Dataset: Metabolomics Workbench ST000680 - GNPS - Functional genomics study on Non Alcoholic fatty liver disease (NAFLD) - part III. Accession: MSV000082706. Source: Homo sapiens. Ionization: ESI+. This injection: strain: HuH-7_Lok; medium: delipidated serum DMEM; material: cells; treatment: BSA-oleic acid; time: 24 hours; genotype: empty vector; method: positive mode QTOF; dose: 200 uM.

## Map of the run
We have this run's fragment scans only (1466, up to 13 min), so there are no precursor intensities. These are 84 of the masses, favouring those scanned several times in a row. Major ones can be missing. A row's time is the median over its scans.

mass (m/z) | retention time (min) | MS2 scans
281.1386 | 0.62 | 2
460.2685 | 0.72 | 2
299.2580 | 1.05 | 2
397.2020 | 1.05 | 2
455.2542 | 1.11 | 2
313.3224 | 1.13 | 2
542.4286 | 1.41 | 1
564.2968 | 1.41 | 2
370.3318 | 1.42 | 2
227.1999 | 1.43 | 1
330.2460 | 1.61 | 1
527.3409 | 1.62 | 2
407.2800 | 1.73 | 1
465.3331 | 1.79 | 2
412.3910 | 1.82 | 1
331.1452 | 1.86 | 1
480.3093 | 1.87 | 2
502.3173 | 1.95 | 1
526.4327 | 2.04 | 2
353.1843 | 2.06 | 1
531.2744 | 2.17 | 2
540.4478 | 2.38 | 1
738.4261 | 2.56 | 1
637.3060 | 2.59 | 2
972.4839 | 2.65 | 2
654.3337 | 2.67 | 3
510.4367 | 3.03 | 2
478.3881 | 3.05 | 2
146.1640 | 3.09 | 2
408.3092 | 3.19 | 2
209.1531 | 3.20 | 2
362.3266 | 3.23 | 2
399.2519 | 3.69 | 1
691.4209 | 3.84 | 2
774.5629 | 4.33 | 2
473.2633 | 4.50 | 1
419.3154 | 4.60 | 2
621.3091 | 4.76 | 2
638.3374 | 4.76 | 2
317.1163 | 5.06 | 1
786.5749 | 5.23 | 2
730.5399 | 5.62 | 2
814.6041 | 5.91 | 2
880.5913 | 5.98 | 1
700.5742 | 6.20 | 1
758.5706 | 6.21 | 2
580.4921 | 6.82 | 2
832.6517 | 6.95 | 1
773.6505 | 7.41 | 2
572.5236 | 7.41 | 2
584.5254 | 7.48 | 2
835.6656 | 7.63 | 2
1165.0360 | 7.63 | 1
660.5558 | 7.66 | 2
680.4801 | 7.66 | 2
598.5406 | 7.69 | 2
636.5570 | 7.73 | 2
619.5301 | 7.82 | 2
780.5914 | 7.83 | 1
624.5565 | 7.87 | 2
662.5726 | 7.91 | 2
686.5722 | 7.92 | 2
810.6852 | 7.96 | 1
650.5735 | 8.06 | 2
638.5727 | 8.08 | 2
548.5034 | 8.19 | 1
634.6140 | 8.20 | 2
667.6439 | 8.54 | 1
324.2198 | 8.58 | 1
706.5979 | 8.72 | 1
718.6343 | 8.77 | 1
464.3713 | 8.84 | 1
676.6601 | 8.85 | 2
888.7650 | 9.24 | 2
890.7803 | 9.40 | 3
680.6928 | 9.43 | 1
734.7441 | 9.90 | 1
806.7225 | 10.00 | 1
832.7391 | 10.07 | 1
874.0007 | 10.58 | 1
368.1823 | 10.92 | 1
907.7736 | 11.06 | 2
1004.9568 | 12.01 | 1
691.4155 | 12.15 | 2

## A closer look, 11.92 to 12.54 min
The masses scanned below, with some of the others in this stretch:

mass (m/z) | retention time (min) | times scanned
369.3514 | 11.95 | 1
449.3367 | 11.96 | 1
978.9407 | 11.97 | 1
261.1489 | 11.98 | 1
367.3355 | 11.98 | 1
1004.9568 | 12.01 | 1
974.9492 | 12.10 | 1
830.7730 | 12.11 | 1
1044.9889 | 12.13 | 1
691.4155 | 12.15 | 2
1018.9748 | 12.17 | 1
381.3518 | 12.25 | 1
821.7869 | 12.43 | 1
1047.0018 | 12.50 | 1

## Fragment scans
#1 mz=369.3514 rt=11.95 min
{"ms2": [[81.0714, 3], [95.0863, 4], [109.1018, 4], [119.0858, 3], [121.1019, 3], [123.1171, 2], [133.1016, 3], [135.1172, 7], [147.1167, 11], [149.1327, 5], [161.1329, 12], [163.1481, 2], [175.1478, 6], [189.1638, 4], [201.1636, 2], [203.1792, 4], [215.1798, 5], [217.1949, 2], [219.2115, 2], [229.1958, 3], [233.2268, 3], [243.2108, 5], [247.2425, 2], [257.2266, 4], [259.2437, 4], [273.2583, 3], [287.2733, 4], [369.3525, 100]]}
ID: Composition C27H45+; not identified further.
Peak formulas, by exact mass:
  m/z 95.0863 C7H11+
  m/z 109.1018 C8H13+
  m/z 119.0858 C9H11+
  m/z 121.1019 C9H13+
  m/z 123.1171 C9H15+
  m/z 133.1016 C10H13+
  m/z 135.1172 C10H15+
  m/z 147.1167 C11H15+
  m/z 149.1327 C11H17+
  m/z 161.1329 C12H17+
  m/z 163.1481 C12H19+
  m/z 175.1478 C13H19+ (loss of C14H26)
  m/z 189.1638 C14H21+ (loss of C13H24)
  m/z 201.1636 C15H21+ (loss of C12H24)
  m/z 203.1792 C15H23+ (loss of C12H22)
  m/z 215.1798 C16H23+ (loss of C11H22)
  m/z 217.1949 C16H25+ (loss of C11H20)
  m/z 219.2115 C16H27+ (loss of C11H18)
  m/z 229.1958 C17H25+ (loss of C10H20)
  m/z 233.2268 C17H29+ (loss of C10H16)
  m/z 243.2108 C18H27+ (loss of C9H18)
  m/z 247.2425 C18H31+ (loss of C9H14)
  m/z 257.2266 C19H29+ (loss of C8H16)
  m/z 273.2583 C20H33+ (loss of C7H12)
  m/z 287.2733 C21H35+ (loss of C6H10)
  m/z 369.3525 C27H45+ (precursor)

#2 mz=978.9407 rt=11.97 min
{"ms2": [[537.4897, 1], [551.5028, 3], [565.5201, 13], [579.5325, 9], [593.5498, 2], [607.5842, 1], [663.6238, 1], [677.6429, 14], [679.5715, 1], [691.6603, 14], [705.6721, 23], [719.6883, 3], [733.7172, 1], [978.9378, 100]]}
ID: triacylglycerol; TG 59:0; C62H120O6; [M+NH4]+.
Peak formulas, by exact mass:
  m/z 551.5028 C35H67O4+
  m/z 565.5201 C36H69O4+
  m/z 579.5325 C37H71O4+
  m/z 593.5498 C38H73O4+
  m/z 677.6429 C44H85O4+
  m/z 691.6603 C45H87O4+
  m/z 705.6721 C46H89O4+
  m/z 719.6883 C47H91O4+
  m/z 978.9378 C62H124NO6+ (precursor)

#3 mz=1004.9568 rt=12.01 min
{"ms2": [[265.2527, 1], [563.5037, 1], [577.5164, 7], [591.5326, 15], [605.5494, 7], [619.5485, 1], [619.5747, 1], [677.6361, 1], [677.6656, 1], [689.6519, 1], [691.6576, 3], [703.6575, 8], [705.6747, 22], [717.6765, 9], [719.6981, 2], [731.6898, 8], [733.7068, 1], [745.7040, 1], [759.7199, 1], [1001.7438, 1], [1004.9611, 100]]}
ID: Level 3: TG 61:1 | C64H122O6 | [M+NH4]+.
Peak formulas, by exact mass:
  m/z 563.5037 C36H67O4+
  m/z 577.5164 C37H69O4+
  m/z 591.5326 C38H71O4+
  m/z 605.5494 C39H73O4+
  m/z 691.6576 C45H87O4+
  m/z 703.6575 C46H87O4+
  m/z 705.6747 C46H89O4+
  m/z 717.6765 C47H89O4+
  m/z 731.6898 C48H91O4+
  m/z 733.7068 C48H93O4+
  m/z 745.7040 C49H93O4+
  m/z 1004.9611 C64H126NO6+ (precursor)

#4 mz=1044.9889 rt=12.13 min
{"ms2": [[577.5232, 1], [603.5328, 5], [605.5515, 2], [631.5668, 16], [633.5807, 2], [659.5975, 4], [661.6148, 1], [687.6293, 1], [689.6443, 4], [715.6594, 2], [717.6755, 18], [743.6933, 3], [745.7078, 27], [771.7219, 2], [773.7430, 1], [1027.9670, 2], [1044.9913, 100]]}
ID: Ion formula probably C67H130NO6+.
Peak formulas, by exact mass:
  m/z 603.5328 C39H71O4+
  m/z 605.5515 C39H73O4+
  m/z 631.5668 C41H75O4+
  m/z 633.5807 C41H77O4+
  m/z 659.5975 C43H79O4+
  m/z 661.6148 C43H81O4+
  m/z 689.6443 C45H85O4+
  m/z 715.6594 C47H87O4+
  m/z 717.6755 C47H89O4+
  m/z 743.6933 C49H91O4+
  m/z 745.7078 C49H93O4+
  m/z 771.7219 C51H95O4+
  m/z 1027.9670 C67H127O6+ (loss of NH3)
  m/z 1044.9913 C67H130NO6+ (precursor)

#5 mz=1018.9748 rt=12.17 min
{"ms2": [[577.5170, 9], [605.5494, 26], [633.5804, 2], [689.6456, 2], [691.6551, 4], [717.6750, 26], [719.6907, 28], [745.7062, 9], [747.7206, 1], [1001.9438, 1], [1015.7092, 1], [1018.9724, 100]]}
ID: Level 3: TG 62:1 | C65H124O6 | [M+NH4]+.
Peak formulas, by exact mass:
  m/z 577.5170 C37H69O4+
  m/z 605.5494 C39H73O4+
  m/z 633.5804 C41H77O4+
  m/z 689.6456 C45H85O4+
  m/z 717.6750 C47H89O4+
  m/z 719.6907 C47H91O4+
  m/z 745.7062 C49H93O4+
  m/z 1018.9724 C65H128NO6+ (precursor)

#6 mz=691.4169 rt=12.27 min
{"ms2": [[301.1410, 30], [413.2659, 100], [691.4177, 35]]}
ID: Composition C40H60NaO8+; not identified further.
Peak formulas, by exact mass:
  m/z 301.1410 C16H22NaO4+
  m/z 413.2659 C24H38NaO4+
  m/z 691.4177 C40H60NaO8+ (precursor)

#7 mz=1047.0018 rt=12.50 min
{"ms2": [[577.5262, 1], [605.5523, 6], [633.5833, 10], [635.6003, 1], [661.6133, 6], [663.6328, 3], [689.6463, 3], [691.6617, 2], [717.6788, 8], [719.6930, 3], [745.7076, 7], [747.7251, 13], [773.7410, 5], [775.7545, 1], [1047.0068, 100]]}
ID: Ion formula probably C67H132NO6+.
Peak formulas, by exact mass:
  m/z 605.5523 C39H73O4+
  m/z 633.5833 C41H77O4+
  m/z 635.6003 C41H79O4+
  m/z 661.6133 C43H81O4+
  m/z 689.6463 C45H85O4+
  m/z 691.6617 C45H87O4+
  m/z 717.6788 C47H89O4+
  m/z 719.6930 C47H91O4+
  m/z 745.7076 C49H93O4+
  m/z 747.7251 C49H95O4+
  m/z 773.7410 C51H97O4+
  m/z 775.7545 C51H99O4+
  m/z 1047.0068 C67H132NO6+ (precursor)

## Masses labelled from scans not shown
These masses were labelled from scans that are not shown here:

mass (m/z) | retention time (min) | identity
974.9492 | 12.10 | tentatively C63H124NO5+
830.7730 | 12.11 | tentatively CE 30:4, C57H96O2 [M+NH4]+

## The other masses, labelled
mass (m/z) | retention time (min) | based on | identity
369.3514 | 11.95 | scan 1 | C27H45+
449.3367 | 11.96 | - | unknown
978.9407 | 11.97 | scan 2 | TG 59:0, C62H120O6 [M+NH4]+
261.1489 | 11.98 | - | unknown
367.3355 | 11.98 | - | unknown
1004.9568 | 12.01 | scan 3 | TG 61:1, C64H122O6 [M+NH4]+
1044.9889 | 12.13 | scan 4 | tentatively C67H130NO6+
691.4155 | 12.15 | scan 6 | C40H60NaO8+
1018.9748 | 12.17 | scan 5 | TG 62:1, C65H124O6 [M+NH4]+
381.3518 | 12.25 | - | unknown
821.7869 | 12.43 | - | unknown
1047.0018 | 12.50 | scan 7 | tentatively C67H132NO6+